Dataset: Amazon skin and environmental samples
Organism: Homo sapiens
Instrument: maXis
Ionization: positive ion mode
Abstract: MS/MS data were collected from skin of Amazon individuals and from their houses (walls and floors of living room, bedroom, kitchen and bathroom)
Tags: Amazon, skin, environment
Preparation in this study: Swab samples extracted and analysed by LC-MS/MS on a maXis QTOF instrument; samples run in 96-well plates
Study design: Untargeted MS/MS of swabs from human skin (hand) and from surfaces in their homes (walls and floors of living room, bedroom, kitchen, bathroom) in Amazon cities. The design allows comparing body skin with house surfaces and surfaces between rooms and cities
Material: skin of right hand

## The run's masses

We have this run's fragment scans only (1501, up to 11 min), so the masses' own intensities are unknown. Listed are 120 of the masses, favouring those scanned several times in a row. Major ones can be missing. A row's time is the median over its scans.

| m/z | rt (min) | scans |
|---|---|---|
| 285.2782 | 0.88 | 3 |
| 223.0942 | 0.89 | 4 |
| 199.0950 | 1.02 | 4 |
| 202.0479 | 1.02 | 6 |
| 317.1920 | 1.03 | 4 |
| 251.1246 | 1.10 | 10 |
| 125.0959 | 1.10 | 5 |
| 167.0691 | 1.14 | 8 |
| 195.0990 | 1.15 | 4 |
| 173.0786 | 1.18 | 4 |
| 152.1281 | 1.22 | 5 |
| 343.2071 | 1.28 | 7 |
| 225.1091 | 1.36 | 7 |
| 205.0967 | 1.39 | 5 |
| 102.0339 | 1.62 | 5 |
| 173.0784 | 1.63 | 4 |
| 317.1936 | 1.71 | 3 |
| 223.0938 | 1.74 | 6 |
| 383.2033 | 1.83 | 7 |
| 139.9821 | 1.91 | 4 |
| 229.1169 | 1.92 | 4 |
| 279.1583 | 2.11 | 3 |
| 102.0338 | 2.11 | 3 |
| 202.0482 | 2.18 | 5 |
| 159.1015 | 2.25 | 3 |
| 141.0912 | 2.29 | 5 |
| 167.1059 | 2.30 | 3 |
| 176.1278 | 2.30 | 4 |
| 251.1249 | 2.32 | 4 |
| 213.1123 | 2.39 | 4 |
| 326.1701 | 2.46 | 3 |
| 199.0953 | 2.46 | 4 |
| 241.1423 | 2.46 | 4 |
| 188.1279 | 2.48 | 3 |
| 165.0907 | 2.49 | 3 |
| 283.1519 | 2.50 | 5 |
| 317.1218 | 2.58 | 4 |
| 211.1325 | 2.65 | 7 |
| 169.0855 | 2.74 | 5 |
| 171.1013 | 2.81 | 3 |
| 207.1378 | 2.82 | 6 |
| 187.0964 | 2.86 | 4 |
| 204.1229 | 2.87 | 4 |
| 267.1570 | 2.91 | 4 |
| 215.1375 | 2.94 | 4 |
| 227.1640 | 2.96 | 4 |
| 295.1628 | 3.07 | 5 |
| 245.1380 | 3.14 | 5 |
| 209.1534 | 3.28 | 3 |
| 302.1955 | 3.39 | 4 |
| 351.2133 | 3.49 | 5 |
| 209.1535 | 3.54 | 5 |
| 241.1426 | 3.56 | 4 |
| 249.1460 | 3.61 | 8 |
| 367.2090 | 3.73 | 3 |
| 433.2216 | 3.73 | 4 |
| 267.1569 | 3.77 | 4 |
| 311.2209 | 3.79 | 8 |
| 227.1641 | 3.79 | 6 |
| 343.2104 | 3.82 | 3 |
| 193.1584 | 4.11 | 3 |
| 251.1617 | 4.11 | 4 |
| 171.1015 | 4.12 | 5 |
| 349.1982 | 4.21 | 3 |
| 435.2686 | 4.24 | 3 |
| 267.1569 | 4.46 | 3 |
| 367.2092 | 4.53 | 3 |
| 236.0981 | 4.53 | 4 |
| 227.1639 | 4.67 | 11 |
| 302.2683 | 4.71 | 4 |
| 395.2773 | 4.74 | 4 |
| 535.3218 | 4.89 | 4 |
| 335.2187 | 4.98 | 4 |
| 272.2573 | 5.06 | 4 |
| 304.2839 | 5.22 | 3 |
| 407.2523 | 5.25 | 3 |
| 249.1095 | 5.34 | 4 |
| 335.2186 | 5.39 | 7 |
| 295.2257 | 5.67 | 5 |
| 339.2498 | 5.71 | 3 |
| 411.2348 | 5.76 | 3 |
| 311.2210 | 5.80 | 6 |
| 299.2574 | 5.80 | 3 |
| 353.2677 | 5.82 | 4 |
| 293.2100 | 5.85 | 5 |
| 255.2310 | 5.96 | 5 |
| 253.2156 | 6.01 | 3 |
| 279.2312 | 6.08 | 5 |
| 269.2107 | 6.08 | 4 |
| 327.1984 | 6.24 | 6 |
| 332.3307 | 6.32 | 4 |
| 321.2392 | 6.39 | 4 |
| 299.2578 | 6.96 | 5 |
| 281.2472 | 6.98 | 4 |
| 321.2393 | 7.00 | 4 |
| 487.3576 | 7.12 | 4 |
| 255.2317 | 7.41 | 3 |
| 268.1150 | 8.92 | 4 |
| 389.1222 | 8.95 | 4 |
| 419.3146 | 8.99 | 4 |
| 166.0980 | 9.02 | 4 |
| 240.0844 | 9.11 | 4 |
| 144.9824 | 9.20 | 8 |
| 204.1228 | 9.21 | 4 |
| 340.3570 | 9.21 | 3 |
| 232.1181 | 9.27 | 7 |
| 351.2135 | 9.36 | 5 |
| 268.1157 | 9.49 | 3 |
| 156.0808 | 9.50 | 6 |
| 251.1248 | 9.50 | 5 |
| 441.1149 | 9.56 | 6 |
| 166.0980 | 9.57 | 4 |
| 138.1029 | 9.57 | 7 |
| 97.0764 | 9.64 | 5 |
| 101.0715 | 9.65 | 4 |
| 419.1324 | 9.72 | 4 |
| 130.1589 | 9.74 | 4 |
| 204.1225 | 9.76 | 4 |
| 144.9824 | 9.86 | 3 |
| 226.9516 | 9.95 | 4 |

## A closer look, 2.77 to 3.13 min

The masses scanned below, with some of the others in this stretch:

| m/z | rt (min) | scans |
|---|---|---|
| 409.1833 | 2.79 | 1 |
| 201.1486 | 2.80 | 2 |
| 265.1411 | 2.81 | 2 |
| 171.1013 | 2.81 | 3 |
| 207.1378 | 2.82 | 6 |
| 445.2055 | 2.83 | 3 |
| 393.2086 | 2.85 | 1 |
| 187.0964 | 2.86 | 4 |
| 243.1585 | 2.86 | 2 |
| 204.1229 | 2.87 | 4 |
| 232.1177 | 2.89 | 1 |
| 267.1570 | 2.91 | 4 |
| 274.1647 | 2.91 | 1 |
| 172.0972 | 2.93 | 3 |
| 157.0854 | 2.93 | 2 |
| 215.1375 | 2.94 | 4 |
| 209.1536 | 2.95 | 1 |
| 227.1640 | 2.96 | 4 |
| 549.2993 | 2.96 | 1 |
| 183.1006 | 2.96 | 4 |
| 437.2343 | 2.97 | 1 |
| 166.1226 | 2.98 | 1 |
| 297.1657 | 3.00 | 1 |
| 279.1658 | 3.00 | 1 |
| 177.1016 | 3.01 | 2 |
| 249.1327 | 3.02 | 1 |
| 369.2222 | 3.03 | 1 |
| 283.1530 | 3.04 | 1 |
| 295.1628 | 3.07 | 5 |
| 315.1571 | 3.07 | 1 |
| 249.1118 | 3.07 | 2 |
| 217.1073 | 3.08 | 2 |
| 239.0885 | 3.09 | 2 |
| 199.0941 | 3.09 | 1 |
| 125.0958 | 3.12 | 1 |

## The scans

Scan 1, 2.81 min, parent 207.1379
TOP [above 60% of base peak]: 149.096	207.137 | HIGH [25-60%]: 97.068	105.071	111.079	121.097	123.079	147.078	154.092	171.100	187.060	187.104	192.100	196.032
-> Ion formula C13H19O2+; adduct and structure open. Much of the strong signal is not assigned to this ion.

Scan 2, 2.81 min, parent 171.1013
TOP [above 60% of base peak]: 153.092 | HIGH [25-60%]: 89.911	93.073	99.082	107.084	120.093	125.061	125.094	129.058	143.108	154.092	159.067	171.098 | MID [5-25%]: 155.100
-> C9H15O3+; most likely C9H14O3 as [M+H]+. No structure assigned. Much of the strong signal is not assigned to this ion.

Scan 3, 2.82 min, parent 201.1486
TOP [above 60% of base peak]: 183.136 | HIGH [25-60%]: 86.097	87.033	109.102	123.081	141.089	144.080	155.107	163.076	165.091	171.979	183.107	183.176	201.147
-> Mass differences fit C2H6O to 155.107. By mass alone: 155.107 C9H15O2+. No formula scored well. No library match.

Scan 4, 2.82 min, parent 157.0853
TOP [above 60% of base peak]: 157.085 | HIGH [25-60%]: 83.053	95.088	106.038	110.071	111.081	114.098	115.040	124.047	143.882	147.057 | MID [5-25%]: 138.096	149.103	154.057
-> Best ion formula, uncertain: C8H13O3+. A better scan would help confirm this. Much of the strong signal is not assigned to this ion.

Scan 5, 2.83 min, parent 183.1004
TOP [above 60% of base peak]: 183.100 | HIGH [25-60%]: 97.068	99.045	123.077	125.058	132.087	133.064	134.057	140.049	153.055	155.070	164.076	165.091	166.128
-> Best ion formula, uncertain: C8H16NaO3+. A better scan would help confirm this. Much of the strong signal is not assigned to this ion.

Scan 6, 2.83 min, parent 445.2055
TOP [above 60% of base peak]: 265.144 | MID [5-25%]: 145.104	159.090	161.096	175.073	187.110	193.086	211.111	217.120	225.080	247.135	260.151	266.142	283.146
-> [M+H]+ of C21H32O10; a weak lead is dihydrophaseic acid 4-O-glucoside, CC(C=CC1(O)C2(C)COC1(C)CC(OC1OC(CO)C(O)C(O)C1O)C2)=CC(=O)O or something close to it. Confidence 0.63.
Peaks: 265.144 C15H21O4+; 247.135 C15H19O3+; 211.111 C15H15O+; 193.086 C11H13O3+; 161.096 C11H13O+

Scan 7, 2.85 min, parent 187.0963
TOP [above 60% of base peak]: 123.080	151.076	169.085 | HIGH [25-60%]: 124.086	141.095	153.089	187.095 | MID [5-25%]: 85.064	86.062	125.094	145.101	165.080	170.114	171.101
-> Mass differences fit H2O to 169.085, 2 H2O to 151.076, CH2O2 + H2O to 123.080. No formula scored well. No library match.

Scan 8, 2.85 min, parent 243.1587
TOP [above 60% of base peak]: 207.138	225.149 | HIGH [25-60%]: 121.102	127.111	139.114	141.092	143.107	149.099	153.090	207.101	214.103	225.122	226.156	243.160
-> Best ion formula, uncertain: C13H23O4+.

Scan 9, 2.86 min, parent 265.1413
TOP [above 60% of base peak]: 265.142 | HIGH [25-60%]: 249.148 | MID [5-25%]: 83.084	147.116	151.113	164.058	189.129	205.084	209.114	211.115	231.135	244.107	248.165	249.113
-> Best ion formula, uncertain: C13H22NaO4+.

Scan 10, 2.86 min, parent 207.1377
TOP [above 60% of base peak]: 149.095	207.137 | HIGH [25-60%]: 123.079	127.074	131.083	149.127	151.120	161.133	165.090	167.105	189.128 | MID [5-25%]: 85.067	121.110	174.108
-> Mass differences fit H2O to 189.128, C3H6 to 165.090. By mass alone: 161.133 C12H17+. No formula scored well. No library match.

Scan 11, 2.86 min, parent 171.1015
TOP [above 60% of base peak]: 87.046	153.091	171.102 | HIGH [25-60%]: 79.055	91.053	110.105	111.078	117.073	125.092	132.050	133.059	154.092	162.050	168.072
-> C9H15O3+; most likely C9H14O3 as [M+H]+. No structure assigned.

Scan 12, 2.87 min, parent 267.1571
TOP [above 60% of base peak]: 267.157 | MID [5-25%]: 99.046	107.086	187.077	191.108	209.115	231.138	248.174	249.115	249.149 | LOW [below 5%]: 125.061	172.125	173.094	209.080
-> Best ion formula, uncertain: C13H24NaO4+. A better scan would help confirm this.

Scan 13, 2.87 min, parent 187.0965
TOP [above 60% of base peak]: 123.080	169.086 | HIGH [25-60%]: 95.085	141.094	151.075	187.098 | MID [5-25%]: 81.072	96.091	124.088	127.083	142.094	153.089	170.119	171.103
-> C9H15O4+; most likely C9H14O4 as [M+H]+. No structure assigned. Confidence 0.79.
Peaks: 187.098 C9H15O4+ precursor; 169.086 C9H13O3+ (loss of H2O); 151.075 C9H11O2+ (loss of 2 H2O); 123.080 C8H11O+ (loss of CH2O2 + H2O); 95.085 C7H11+ (loss of C2H4O4)

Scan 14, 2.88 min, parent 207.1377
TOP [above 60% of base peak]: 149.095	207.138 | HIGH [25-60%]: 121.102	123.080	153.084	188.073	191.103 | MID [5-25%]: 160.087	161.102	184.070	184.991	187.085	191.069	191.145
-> Ion formula C13H19O2+; adduct and structure open. Much of the strong signal is not assigned to this ion.

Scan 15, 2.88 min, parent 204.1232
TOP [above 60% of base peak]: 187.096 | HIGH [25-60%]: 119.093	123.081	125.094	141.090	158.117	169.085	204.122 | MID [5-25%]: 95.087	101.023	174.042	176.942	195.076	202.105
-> Comes out with scan 13, and the two masses fit one molecule, C9H14O4, as [M+H]+ there and [M+NH4]+ here. The ion is then C9H18NO4+.

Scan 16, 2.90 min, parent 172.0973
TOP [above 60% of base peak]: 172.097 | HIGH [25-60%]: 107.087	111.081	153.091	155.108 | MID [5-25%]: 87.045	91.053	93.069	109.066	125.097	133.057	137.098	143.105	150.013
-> C8H14NO3+; most likely C8H13NO3 as [M+H]+. No structure assigned. Much of the strong signal is not assigned to this ion.

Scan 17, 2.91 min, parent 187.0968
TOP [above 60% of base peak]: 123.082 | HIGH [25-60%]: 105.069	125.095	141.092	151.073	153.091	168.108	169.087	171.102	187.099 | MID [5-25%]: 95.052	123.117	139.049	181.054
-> Ion formula C9H15O4+; adduct and structure open. A better scan would help confirm this.

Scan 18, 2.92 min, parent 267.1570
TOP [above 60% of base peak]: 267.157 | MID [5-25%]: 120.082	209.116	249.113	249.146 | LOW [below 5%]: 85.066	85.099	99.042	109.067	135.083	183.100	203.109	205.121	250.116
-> Mass differences fit H2O to 249.146. By mass alone: 85.066 C5H9O+. No formula scored well. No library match.

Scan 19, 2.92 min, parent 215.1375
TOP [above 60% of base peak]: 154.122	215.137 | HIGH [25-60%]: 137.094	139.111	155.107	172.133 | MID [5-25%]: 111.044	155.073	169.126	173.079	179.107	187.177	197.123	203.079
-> No formula scored well. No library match.

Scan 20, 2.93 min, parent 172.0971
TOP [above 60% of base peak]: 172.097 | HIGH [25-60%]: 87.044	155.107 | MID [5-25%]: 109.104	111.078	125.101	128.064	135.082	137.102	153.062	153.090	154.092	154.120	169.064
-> Best ion formula, uncertain: C8H14NO3+. Much of the strong signal is not assigned to this ion.

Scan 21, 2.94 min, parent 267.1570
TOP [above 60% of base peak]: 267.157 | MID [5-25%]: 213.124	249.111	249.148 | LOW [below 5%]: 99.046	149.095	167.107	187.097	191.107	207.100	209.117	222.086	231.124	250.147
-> Ion formula C13H24NaO4+; adduct and structure open. A better scan would help confirm this.

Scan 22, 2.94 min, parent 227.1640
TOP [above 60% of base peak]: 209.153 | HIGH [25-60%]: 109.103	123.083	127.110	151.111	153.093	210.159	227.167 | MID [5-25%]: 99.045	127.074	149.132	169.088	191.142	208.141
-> Mass differences fit H2O to 209.153, 2 H2O to 191.142. By mass alone: 149.132 C11H17+, 99.045 C5H7O2+. No formula scored well. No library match.

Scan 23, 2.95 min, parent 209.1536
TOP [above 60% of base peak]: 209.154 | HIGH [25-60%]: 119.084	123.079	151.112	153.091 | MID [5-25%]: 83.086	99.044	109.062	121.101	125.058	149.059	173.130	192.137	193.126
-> Ion formula C13H21O2+; adduct and structure open.

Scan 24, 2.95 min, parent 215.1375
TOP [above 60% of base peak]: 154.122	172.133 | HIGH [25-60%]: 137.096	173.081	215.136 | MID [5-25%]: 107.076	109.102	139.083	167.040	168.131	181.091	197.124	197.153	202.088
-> By mass alone: 109.102 C8H13+. No formula scored well. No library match.

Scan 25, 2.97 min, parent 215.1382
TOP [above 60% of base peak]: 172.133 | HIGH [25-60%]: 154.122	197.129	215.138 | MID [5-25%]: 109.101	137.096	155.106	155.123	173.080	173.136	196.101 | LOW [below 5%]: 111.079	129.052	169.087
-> C10H19N2O3+; most likely C10H18N2O3 as [M+H]+. No structure assigned. Confidence 0.95.
Peaks: 215.138 C10H19N2O3+ precursor; 197.129 C10H17N2O2+ (loss of H2O); 172.133 C9H18NO2+ (loss of HNCO); 169.087 C9H13O3+ (loss of CH6N2); 155.106 C9H15O2+ (loss of CH4N2O); 154.122 C9H16NO+ (loss of CH3NO2); 137.096 C9H13O+ (loss of CH6N2O2); 109.101 C8H13+
Possible structures for C10H18N2O3 [M+H]+ (probability): Dethiobiotin, CC1NC(=O)NC1CCCCCC(=O)O 37%; 2-[1-[(carbamoylamino)methyl]cyclohexyl]acetic acid, NC(=O)NCC1(CC(=O)O)CCCCC1 16%; none of these 47%

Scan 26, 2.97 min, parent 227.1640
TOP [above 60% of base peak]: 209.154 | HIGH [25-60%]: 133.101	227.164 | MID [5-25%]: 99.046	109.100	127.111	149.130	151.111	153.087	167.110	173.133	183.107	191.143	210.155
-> Ion formula C13H23O3+; adduct and structure open. Confidence 0.98.
Peaks: 227.164 C13H23O3+ precursor; 209.154 C13H21O2+ (loss of H2O); 191.143 C13H19O+ (loss of 2 H2O); 173.133 C13H17+ (loss of 3 H2O); 151.111 C10H15O+ (loss of C3H8O2); 133.101 C10H13+; 127.111 C8H15O+

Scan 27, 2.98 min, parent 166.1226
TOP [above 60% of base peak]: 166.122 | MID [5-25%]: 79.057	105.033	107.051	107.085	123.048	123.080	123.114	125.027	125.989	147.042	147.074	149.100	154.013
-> Ion formula C10H16NO+; adduct and structure open.

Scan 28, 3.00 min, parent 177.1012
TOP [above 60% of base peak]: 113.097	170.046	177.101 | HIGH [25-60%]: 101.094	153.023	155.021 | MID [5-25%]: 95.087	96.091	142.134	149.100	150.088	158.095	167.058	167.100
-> By mass alone: 113.097 C7H13O+. No formula scored well. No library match.

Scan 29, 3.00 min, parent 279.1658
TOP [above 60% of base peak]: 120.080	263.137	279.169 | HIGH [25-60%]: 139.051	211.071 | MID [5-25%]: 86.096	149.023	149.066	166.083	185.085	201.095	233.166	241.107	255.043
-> By mass alone: 86.096 C5H12N+. No formula scored well. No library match.

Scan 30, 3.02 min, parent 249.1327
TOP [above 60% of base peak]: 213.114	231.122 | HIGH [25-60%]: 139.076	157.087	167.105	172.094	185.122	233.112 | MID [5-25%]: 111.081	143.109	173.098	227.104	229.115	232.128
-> Mass differences fit H2O to 231.122. By mass alone: 157.087 C8H13O3+, 111.081 C7H11O+. No formula scored well. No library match.

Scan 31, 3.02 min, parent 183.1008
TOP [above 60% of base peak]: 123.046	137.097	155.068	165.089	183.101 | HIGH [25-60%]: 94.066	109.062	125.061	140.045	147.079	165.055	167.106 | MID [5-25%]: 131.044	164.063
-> Ion formula C10H15O3+; adduct and structure open. A better scan would help confirm this. Much of the strong signal is not assigned to this ion.

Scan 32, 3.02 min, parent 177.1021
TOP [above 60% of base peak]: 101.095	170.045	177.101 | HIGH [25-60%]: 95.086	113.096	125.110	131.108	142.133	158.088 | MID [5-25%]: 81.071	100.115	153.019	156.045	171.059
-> By mass alone: 142.133 C7H16N3+, 95.086 C7H11+, 81.071 C6H9+. No formula scored well. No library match.

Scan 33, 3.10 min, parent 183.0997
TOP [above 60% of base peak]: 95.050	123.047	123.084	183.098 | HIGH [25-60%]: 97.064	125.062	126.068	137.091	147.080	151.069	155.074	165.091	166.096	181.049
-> Best ion formula, uncertain: C6H11N6O+. A better scan would help confirm this. Much of the strong signal is not assigned to this ion.

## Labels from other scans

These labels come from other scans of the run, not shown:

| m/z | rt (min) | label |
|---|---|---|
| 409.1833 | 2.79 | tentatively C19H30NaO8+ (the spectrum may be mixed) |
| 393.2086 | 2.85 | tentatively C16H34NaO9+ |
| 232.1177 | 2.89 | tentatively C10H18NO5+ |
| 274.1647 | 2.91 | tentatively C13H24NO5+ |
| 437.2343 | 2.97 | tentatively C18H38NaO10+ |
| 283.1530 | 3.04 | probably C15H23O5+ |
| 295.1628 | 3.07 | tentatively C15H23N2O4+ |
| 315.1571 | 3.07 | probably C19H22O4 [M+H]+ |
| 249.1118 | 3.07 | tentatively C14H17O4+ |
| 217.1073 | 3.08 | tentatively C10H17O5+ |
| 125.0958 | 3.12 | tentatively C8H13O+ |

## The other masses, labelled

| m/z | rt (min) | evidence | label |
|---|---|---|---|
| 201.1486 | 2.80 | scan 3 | unassigned |
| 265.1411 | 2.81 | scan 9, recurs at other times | tentatively C13H22NaO4+ (perhaps background, or a peak's tail) |
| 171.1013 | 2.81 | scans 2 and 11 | probably C9H14O3 [M+H]+ (the spectrum may be mixed) |
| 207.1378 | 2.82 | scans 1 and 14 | probably C13H19O2+ (the spectrum may be mixed) |
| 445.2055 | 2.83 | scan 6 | tentatively dihydrophaseic acid 4-O-glucoside or an isomer, C21H32O10 [M+H]+ |
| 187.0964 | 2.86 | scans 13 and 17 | probably C9H14O4 [M+H]+ |
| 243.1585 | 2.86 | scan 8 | tentatively C13H23O4+ |
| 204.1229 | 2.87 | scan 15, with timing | probably [M+NH4]+ of the molecule that gives 187.0964 (C9H14O4) |
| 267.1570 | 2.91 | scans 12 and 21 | tentatively C13H24NaO4+ |
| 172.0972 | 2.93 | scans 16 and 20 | probably C8H13NO3 [M+H]+ (the spectrum may be mixed) |
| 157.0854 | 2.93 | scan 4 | tentatively C8H13O3+ (the spectrum may be mixed) |
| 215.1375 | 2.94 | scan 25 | probably C10H18N2O3 [M+H]+ |
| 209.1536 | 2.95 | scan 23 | probably C13H21O2+ |
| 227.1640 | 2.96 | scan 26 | C13H23O3+ |
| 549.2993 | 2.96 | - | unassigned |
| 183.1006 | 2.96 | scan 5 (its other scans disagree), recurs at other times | tentatively C8H16NaO3+ (the spectrum may be mixed) (perhaps background, or a peak's tail) |
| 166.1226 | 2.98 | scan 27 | probably C10H16NO+ |
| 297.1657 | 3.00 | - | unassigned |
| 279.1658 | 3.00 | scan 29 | unassigned |
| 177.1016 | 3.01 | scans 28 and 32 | unassigned |
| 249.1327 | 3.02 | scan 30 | unassigned |
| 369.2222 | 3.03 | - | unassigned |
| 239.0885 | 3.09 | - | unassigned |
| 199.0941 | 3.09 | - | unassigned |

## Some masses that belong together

- At 2.86 min, 2 masses probably come from one molecule, C9H14O4: 187.0964 [M+H]+ and 204.1229 [M+NH4]+.